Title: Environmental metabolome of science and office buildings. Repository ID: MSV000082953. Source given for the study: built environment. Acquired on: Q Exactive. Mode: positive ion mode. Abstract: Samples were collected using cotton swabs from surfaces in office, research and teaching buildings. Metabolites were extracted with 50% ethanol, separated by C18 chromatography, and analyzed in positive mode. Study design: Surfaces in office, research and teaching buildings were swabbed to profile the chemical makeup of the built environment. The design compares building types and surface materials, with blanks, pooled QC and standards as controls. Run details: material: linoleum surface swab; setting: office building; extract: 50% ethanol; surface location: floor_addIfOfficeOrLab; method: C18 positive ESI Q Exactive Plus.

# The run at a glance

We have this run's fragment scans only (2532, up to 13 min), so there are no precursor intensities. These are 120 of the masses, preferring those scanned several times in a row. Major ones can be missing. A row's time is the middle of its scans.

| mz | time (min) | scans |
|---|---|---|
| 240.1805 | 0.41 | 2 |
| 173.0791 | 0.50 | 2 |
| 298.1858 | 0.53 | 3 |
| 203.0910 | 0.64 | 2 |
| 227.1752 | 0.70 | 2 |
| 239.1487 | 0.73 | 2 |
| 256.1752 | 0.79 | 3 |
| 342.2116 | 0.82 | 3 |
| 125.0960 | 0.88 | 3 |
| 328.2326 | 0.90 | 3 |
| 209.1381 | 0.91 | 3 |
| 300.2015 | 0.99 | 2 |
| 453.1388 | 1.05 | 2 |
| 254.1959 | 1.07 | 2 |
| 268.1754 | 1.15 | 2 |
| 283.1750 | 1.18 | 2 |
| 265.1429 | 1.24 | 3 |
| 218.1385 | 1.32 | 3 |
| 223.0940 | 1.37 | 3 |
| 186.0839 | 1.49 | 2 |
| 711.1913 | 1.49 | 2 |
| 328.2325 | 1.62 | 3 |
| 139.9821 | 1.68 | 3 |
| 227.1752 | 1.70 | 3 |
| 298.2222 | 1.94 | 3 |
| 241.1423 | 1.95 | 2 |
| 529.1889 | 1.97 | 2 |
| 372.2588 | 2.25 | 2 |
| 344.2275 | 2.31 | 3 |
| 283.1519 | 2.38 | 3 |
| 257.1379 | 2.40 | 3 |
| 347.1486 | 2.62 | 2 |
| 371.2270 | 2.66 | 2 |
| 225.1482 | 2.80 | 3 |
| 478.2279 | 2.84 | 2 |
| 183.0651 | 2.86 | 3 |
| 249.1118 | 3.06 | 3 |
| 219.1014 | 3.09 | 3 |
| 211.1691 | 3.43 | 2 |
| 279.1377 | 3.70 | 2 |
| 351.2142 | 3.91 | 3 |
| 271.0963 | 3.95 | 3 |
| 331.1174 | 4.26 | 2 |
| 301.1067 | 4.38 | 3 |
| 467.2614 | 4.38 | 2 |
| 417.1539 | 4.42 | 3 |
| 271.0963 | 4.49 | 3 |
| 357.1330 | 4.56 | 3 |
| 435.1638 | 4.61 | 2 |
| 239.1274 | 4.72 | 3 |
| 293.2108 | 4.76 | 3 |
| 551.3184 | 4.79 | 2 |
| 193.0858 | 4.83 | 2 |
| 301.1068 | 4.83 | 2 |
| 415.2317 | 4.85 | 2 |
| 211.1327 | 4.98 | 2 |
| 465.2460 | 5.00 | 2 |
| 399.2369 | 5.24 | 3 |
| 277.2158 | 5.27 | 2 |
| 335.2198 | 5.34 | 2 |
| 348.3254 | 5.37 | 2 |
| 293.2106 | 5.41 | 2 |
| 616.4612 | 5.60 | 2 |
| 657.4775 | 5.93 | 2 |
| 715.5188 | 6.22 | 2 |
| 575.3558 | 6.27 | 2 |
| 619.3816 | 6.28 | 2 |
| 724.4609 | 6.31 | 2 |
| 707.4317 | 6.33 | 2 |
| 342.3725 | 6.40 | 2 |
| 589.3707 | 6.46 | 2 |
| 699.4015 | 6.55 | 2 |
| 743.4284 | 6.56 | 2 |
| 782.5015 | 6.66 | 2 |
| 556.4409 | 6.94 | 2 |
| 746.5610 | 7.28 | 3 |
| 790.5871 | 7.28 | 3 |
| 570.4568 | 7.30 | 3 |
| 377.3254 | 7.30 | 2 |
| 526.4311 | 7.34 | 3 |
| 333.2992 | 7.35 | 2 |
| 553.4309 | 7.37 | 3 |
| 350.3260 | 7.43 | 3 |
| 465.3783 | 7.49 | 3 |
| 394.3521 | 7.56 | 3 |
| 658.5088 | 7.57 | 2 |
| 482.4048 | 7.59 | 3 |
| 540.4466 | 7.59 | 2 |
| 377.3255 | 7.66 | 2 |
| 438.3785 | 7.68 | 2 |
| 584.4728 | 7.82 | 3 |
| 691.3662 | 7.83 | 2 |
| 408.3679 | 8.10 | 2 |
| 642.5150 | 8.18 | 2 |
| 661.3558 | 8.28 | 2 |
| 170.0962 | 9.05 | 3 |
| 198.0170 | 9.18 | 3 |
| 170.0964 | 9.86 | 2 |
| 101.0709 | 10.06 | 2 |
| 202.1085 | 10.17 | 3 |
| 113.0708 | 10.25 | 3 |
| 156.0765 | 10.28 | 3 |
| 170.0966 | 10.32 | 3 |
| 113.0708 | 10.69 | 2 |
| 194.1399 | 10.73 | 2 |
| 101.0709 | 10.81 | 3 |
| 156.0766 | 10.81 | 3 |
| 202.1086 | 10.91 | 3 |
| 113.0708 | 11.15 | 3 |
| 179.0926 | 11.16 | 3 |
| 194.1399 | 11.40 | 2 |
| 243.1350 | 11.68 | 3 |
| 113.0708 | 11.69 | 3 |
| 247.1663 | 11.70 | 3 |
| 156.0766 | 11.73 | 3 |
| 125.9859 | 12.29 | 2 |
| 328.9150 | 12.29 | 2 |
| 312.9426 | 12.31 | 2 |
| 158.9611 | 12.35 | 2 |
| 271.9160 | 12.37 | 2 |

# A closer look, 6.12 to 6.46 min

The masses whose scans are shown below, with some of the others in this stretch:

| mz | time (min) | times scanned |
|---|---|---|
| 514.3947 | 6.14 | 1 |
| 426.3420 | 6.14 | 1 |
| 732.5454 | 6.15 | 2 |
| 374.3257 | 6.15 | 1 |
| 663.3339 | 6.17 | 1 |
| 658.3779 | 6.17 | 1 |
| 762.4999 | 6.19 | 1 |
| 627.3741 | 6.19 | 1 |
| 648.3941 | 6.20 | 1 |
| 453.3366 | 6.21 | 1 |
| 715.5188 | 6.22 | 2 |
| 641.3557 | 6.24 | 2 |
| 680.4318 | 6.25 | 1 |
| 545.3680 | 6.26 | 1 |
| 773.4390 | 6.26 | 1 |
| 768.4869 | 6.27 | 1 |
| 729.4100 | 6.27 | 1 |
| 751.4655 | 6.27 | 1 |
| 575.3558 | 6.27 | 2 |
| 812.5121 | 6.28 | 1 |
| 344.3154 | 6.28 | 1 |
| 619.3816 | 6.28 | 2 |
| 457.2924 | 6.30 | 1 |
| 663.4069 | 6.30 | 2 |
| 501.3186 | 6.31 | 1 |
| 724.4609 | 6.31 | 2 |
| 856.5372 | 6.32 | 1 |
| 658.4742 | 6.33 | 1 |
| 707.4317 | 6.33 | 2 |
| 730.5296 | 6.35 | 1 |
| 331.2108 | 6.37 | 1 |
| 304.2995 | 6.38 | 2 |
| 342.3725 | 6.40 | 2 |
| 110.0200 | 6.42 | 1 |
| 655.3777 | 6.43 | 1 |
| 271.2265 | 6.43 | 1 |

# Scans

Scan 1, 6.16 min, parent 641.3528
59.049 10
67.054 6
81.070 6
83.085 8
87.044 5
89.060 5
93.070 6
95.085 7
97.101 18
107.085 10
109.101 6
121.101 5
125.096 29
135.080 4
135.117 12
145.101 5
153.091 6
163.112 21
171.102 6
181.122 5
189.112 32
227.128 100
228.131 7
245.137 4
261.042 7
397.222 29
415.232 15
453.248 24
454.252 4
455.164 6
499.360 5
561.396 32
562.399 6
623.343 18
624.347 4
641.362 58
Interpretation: Mass differences fit H2O to 623.343, SO3 to 561.396. Fragments with one fitting formula: 171.102 C9H15O3+, 163.112 C11H15O+, 153.091 C9H13O2+, 135.117 C10H15+, 125.096 C8H13O+, 109.101 C8H13+, 107.085 C8H11+, 97.101 C7H13+, 95.085 C7H11+, 93.070 C7H9+, 89.060 C4H9O2+, 87.044 C4H7O2+, 83.085 C6H11+, 81.070 C6H9+, 67.054 C5H7+, 59.049 C3H7O+. Formula: undetermined. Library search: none.

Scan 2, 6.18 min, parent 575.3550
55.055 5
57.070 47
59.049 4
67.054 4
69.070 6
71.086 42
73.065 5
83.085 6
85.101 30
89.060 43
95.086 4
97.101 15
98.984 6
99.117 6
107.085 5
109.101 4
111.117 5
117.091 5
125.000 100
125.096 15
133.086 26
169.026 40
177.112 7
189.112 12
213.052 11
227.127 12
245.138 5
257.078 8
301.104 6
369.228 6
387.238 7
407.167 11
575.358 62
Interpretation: Fragments with one fitting formula: 133.086 C6H13O3+, 125.096 C8H13O+, 99.117 C7H15+, 97.101 C7H13+, 89.060 C4H9O2+, 85.101 C6H13+, 83.085 C6H11+, 73.065 C4H9O+, 71.086 C5H11+, 69.070 C5H9+, 57.070 C4H9+, 55.055 C4H7+. Candidate ion formulas, none certain: C31H52NaO8+ 0.31; C28H56KO9+ 0.11; C26H56O11P+ 0.11. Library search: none.

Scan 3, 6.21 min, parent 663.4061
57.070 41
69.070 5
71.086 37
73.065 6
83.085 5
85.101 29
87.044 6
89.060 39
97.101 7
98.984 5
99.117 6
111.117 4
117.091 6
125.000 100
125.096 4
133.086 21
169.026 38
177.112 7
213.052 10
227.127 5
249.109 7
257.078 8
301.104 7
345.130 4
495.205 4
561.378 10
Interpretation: Tentatively CCCCCCCCCCCCOCCOCCOCCOCCOCCOCCOCCOCCOCCOP(=O)(O)O or a related isomer (C30H63O13P, [M+H]+).
Fragment ions:
- m/z 345.130 C12H26O9P+
- m/z 301.104 C10H22O8P+
- m/z 257.078 C8H18O7P+
- m/z 227.127 C12H19O4+
- m/z 213.052 C6H14O6P+
- m/z 177.112 C8H17O4+
- m/z 169.026 C4H10O5P+
- m/z 133.086 C6H13O3+
- m/z 125.096 C8H13O+
- m/z 125.000 C2H6O4P+
- m/z 117.091 C6H13O2+
- m/z 111.117 C8H15+
- m/z 99.117 C7H15+
- m/z 98.984 H4O4P+
- m/z 97.101 C7H13+
- m/z 89.060 C4H9O2+
- m/z 87.044 C4H7O2+
- m/z 85.101 C6H13+
- m/z 83.085 C6H11+
- m/z 73.065 C4H9O+
- m/z 71.086 C5H11+
- m/z 69.070 C5H9+
- m/z 57.070 C4H9+

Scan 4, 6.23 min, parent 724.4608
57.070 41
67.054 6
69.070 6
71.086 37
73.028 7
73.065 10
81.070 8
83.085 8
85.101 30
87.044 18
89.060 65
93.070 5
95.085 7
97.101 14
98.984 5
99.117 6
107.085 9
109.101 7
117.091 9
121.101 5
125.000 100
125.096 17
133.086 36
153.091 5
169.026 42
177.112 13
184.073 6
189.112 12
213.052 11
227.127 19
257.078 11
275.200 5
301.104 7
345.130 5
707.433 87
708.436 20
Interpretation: Mass differences fit NH3 to 707.433. Fragments with one fitting formula: 133.086 C6H13O3+, 125.096 C8H13O+, 117.091 C6H13O2+, 109.101 C8H13+, 107.085 C8H11+, 99.117 C7H15+, 97.101 C7H13+, 95.085 C7H11+, 93.070 C7H9+, 89.060 C4H9O2+, 87.044 C4H7O2+, 85.101 C6H13+, 83.085 C6H11+, 81.070 C6H9+, 73.065 C4H9O+, 73.028 C3H5O2+, 71.086 C5H11+, 69.070 C5H9+, 67.054 C5H7+, 57.070 C4H9+. Candidate ion formulas, none certain: C32H71NO14P+ 0.27; C37H67NNaO11+ 0.12. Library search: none.

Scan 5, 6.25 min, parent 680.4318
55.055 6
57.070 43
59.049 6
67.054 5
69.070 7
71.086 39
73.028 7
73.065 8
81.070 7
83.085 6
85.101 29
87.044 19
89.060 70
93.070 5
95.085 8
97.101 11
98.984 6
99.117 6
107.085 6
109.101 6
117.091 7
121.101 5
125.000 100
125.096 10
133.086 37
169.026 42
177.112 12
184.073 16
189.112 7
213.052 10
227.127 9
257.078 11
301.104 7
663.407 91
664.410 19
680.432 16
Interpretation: Comes out with scan 3, and together they fit one molecule, C30H63O13P, as [M+H]+ there and [M+NH4]+ here. So this ion is probably C30H67NO13P+.
Fragment ions:
- m/z 680.432 C30H67NO13P+ precursor
- m/z 663.407 C30H64O13P+ (loss of NH3)
- m/z 301.104 C10H22O8P+
- m/z 257.078 C8H18O7P+
- m/z 227.127 C12H19O4+
- m/z 213.052 C6H14O6P+
- m/z 189.112 C9H17O4+
- m/z 184.073 C5H15NO4P+
- m/z 177.112 C8H17O4+
- m/z 169.026 C4H10O5P+
- m/z 133.086 C6H13O3+
- m/z 125.096 C8H13O+
- m/z 125.000 C2H6O4P+
- m/z 121.101 C9H13+
- m/z 117.091 C6H13O2+
- m/z 109.101 C8H13+
- m/z 107.085 C8H11+
- m/z 99.117 C7H15+
- m/z 98.984 H4O4P+
- m/z 97.101 C7H13+
- m/z 95.085 C7H11+
- m/z 93.070 C7H9+
- m/z 89.060 C4H9O2+
- m/z 87.044 C4H7O2+
- m/z 85.101 C6H13+
- m/z 83.085 C6H11+
- m/z 81.070 C6H9+
- m/z 73.065 C4H9O+
- m/z 73.028 C3H5O2+
- m/z 71.086 C5H11+
- m/z 69.070 C5H9+
- m/z 67.054 C5H7+
- m/z 59.049 C3H7O+
- m/z 57.070 C4H9+
- m/z 55.055 C4H7+

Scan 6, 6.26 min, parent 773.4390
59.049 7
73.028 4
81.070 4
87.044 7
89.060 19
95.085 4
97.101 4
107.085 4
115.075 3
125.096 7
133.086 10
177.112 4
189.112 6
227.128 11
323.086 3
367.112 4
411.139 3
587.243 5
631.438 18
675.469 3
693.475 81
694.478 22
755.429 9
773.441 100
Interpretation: Mass differences fit H2O to 755.429, HPO3 to 693.475. Fragments with one fitting formula: 133.086 C6H13O3+, 125.096 C8H13O+, 89.060 C4H9O2+, 87.044 C4H7O2+, 73.028 C3H5O2+, 59.049 C3H7O+. Formula: undetermined. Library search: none.

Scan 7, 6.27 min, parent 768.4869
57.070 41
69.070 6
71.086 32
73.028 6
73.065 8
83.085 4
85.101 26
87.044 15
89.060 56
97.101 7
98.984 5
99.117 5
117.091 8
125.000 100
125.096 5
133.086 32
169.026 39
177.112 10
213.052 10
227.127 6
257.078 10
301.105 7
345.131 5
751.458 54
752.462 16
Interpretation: Fragments with one fitting formula: 133.086 C6H13O3+, 125.096 C8H13O+, 117.091 C6H13O2+, 97.101 C7H13+, 89.060 C4H9O2+, 87.044 C4H7O2+, 85.101 C6H13+, 73.065 C4H9O+, 73.028 C3H5O2+, 71.086 C5H11+, 69.070 C5H9+, 57.070 C4H9+. Formula: undetermined. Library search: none.

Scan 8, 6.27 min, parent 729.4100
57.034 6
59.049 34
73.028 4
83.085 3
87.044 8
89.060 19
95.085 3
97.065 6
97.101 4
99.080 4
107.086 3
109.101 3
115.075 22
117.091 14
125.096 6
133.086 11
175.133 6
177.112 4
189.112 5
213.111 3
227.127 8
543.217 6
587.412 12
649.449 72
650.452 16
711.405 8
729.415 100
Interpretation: Fragments with one fitting formula: 133.086 C6H13O3+, 125.096 C8H13O+, 117.091 C6H13O2+, 115.075 C6H11O2+, 97.065 C6H9O+, 89.060 C4H9O2+, 87.044 C4H7O2+, 73.028 C3H5O2+, 59.049 C3H7O+, 57.034 C3H5O+. Formula: undetermined. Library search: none.

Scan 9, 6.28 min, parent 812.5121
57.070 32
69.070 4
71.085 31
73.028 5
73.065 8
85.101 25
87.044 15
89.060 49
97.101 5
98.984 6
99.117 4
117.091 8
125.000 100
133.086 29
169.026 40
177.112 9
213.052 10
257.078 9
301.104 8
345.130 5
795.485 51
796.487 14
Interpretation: Mass differences fit NH3 to 795.485. Fragments with one fitting formula: 133.086 C6H13O3+, 117.091 C6H13O2+, 89.060 C4H9O2+, 87.044 C4H7O2+, 85.101 C6H13+, 73.065 C4H9O+, 73.028 C3H5O2+, 71.085 C5H11+, 57.070 C4H9+. Formula: undetermined. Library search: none.

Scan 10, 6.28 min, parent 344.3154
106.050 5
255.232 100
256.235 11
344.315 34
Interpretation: Ion C20H42NO3+, likely [M]+ of C20H42NO3; structure open.
Candidates for C20H42NO3 [M]+, with the chance of each:
- CCCCCCCCCCCCCC(=O)OCC[N+](C)(C)CCO (in silico) 13%
- something else 87%
Fragment ions:
- m/z 344.315 C20H42NO3+ precursor
- m/z 255.232 C16H31O2+ (loss of C4H11NO)
- m/z 106.050 C3H8NO3+

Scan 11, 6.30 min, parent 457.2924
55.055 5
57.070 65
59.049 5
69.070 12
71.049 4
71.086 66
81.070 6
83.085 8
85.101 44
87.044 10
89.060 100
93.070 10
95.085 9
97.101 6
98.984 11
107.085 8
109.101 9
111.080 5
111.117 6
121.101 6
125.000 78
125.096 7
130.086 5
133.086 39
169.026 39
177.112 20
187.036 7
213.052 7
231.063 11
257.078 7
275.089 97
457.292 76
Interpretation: Tentatively CCCCCCCCCCCCCOCCOCCOCCOCCOP(=O)(O)O or a related isomer (C21H45O8P, [M+H]+).
Candidates for C21H45O8P [M+H]+, with the chance of each:
- CCCCCCCCCCCCCOCCOCCOCCOCCOP(=O)(O)O 32%
- CC(C)CCCCCCCCCCOCCOCCOCCOCCOP(=O)(O)O (in silico) 3%
- something else 65%
Fragment ions:
- m/z 457.292 C21H46O8P+ precursor
- m/z 275.089 C8H20O8P+
- m/z 257.078 C8H18O7P+
- m/z 231.063 C6H16O7P+
- m/z 213.052 C6H14O6P+
- m/z 187.036 C4H12O6P+
- m/z 177.112 C8H17O4+
- m/z 169.026 C4H10O5P+
- m/z 133.086 C6H13O3+
- m/z 125.096 C8H13O+
- m/z 125.000 C2H6O4P+
- m/z 121.101 C9H13+
- m/z 111.117 C8H15+
- m/z 111.080 C7H11O+
- m/z 109.101 C8H13+
- m/z 107.085 C8H11+
- m/z 98.984 H4O4P+
- m/z 97.101 C7H13+
- m/z 95.085 C7H11+
- m/z 93.070 C7H9+
- m/z 89.060 C4H9O2+
- m/z 87.044 C4H7O2+
- m/z 85.101 C6H13+
- m/z 83.085 C6H11+
- m/z 81.070 C6H9+
- m/z 71.086 C5H11+
- m/z 71.049 C4H7O+
- m/z 69.070 C5H9+
- m/z 59.049 C3H7O+
- m/z 57.070 C4H9+
- m/z 55.055 C4H7+

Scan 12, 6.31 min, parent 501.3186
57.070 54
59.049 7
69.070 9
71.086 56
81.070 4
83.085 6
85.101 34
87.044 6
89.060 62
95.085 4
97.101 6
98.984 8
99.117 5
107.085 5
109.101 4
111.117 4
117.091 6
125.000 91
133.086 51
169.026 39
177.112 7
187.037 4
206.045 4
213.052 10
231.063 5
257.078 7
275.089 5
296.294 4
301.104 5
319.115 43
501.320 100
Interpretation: Tentatively CCCCCCCCCCCCCOCCOCCOCCOCCOCCOP(=O)(O)O or a related isomer (C23H49O9P, [M+H]+).
Candidates for C23H49O9P [M+H]+, with the chance of each:
- CCCCCCCCCCCCCOCCOCCOCCOCCOCCOP(=O)(O)O 21%
- something else 79%
Fragment ions:
- m/z 501.320 C23H50O9P+ precursor
- m/z 319.115 C10H24O9P+
- m/z 301.104 C10H22O8P+
- m/z 275.089 C8H20O8P+
- m/z 257.078 C8H18O7P+
- m/z 231.063 C6H16O7P+
- m/z 213.052 C6H14O6P+
- m/z 187.037 C4H12O6P+
- m/z 177.112 C8H17O4+
- m/z 169.026 C4H10O5P+
- m/z 133.086 C6H13O3+
- m/z 125.000 C2H6O4P+
- m/z 117.091 C6H13O2+
- m/z 111.117 C8H15+
- m/z 109.101 C8H13+
- m/z 107.085 C8H11+
- m/z 99.117 C7H15+
- m/z 98.984 H4O4P+
- m/z 97.101 C7H13+
- m/z 95.085 C7H11+
- m/z 89.060 C4H9O2+
- m/z 87.044 C4H7O2+
- m/z 85.101 C6H13+
- m/z 83.085 C6H11+
- m/z 81.070 C6H9+
- m/z 71.086 C5H11+
- m/z 69.070 C5H9+
- m/z 59.049 C3H7O+
- m/z 57.070 C4H9+

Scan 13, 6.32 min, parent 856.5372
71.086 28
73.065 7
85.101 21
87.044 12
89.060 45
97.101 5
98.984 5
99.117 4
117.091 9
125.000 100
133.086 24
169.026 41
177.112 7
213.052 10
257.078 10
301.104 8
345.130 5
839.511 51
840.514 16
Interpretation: Mass differences fit NH3 to 839.511. Fragments with one fitting formula: 133.086 C6H13O3+, 117.091 C6H13O2+, 89.060 C4H9O2+, 87.044 C4H7O2+, 85.101 C6H13+, 73.065 C4H9O+, 71.086 C5H11+. Formula: undetermined. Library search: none.

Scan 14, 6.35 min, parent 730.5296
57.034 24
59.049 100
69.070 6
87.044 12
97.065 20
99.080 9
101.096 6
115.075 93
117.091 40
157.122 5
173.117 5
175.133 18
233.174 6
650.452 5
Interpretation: Ion C36H76NO13+, likely [M+NH4]+ of C36H72O13; structure open.
Fragment ions:
- m/z 233.174 C12H25O4+
- m/z 175.133 C9H19O3+
- m/z 173.117 C9H17O3+
- m/z 157.122 C9H17O2+
- m/z 117.091 C6H13O2+
- m/z 115.075 C6H11O2+
- m/z 101.096 C6H13O+
- m/z 99.080 C6H11O+
- m/z 97.065 C6H9O+
- m/z 87.044 C4H7O2+
- m/z 69.070 C5H9+
- m/z 59.049 C3H7O+
- m/z 57.034 C3H5O+

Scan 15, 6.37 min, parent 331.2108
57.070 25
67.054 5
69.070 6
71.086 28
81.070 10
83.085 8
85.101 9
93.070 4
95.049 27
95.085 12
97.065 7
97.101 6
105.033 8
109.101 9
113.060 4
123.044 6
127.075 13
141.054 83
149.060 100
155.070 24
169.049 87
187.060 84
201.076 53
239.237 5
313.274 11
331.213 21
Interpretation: Best ion formula, uncertain: C17H31O6+.
Fragment ions:
- m/z 331.213 C17H31O6+ precursor
- m/z 201.076 C9H13O5+
- m/z 187.060 C8H11O5+
- m/z 169.049 C8H9O4+
- m/z 155.070 C8H11O3+
- m/z 149.060 C9H9O2+
- m/z 141.054 C7H9O3+
- m/z 127.075 C7H11O2+
- m/z 123.044 C7H7O2+
- m/z 113.060 C6H9O2+
- m/z 109.101 C8H13+
- m/z 105.033 C7H5O+
- m/z 97.101 C7H13+
- m/z 97.065 C6H9O+
- m/z 95.085 C7H11+
- m/z 95.049 C6H7O+
- m/z 93.070 C7H9+
- m/z 85.101 C6H13+
- m/z 83.085 C6H11+
- m/z 81.070 C6H9+
- m/z 71.086 C5H11+
- m/z 69.070 C5H9+
- m/z 67.054 C5H7+
- m/z 57.070 C4H9+

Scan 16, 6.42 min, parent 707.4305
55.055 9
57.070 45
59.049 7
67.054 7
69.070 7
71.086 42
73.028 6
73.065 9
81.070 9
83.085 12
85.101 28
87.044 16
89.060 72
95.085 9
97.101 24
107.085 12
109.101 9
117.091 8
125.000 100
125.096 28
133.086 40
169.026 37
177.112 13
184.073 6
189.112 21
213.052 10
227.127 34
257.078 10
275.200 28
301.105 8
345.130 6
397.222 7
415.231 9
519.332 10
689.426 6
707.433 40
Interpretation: Fragments with one fitting formula: 133.086 C6H13O3+, 125.096 C8H13O+, 117.091 C6H13O2+, 109.101 C8H13+, 107.085 C8H11+, 97.101 C7H13+, 95.085 C7H11+, 89.060 C4H9O2+, 87.044 C4H7O2+, 85.101 C6H13+, 83.085 C6H11+, 81.070 C6H9+, 73.065 C4H9O+, 73.028 C3H5O2+, 71.086 C5H11+, 69.070 C5H9+, 67.054 C5H7+, 59.049 C3H7O+, 57.070 C4H9+, 55.055 C4H7+. Formula: undetermined. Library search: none.

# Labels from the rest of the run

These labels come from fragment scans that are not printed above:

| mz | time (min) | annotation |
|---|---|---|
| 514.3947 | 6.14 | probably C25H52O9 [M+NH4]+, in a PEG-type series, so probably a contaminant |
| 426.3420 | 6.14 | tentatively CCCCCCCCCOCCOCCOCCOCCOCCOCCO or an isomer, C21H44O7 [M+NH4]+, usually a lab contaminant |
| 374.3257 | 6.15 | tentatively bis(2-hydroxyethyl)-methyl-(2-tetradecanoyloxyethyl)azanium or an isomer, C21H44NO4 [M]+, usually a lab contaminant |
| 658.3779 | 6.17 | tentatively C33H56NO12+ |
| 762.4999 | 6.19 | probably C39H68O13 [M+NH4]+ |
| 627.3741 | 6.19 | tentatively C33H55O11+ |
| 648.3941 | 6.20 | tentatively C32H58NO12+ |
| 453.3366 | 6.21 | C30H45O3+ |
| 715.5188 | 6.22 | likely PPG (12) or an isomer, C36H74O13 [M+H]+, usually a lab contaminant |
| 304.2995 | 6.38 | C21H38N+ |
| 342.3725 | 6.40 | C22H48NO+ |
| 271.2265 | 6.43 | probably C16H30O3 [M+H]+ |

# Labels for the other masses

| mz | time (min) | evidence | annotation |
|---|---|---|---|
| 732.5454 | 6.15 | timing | probably [M+NH4]+ of the molecule that gives 715.5188 (likely PPG (12) or an isomer), usually a lab contaminant |
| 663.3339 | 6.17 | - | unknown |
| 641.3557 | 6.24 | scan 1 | unknown |
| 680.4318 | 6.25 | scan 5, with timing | probably [M+NH4]+ of the molecule that gives 663.4069 (C30H63O13P), usually a lab contaminant |
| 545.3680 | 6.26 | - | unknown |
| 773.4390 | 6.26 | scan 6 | unknown |
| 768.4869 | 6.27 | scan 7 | unknown |
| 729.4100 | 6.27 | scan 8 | unknown |
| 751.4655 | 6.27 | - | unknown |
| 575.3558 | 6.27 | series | likely a PEG-type polymer or detergent, one of a series with steps of C2H4O |
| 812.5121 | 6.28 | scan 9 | unknown |
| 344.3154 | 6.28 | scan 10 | probably C20H42NO3 [M]+ |
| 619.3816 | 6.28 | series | likely a PEG-type polymer or detergent, one of a series with steps of C2H4O |
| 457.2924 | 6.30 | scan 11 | tentatively CCCCCCCCCCCCCOCCOCCOCCOCCOP(=O)(O)O or an isomer, C21H45O8P [M+H]+, usually a lab contaminant |
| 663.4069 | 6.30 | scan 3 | tentatively CCCCCCCCCCCCOCCOCCOCCOCCOCCOCCOCCOCCOCCOP(=O)(O)O or an isomer, C30H63O13P [M+H]+, usually a lab contaminant |
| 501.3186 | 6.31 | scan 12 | tentatively CCCCCCCCCCCCCOCCOCCOCCOCCOCCOP(=O)(O)O or an isomer, C23H49O9P [M+H]+, usually a lab contaminant |
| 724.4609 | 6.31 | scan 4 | unknown |
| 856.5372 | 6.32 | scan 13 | unknown |
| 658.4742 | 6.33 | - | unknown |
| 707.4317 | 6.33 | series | likely a PEG-type polymer or detergent, one of a series with steps of C2H4O |
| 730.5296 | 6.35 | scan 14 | probably C36H72O13 [M+NH4]+ |
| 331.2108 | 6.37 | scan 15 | tentatively C17H31O6+ |
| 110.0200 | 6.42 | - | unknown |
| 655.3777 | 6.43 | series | likely a PEG-type polymer or detergent, one of a series with steps of C2H4O |

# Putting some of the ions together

- At 6.22 min, 2 masses probably come from one molecule, likely PPG (12) or an isomer (C36H74O13), usually a lab contaminant: 715.5188 [M+H]+ and 732.5454 [M+NH4]+.
- At 6.30 min, 2 masses probably come from one molecule, tentatively CCCCCCCCCCCCOCCOCCOCCOCCOCCOCCOCCOCCOCCOP(=O)(O)O or an isomer (C30H63O13P), usually a lab contaminant: 663.4069 [M+H]+ and 680.4318 [M+NH4]+.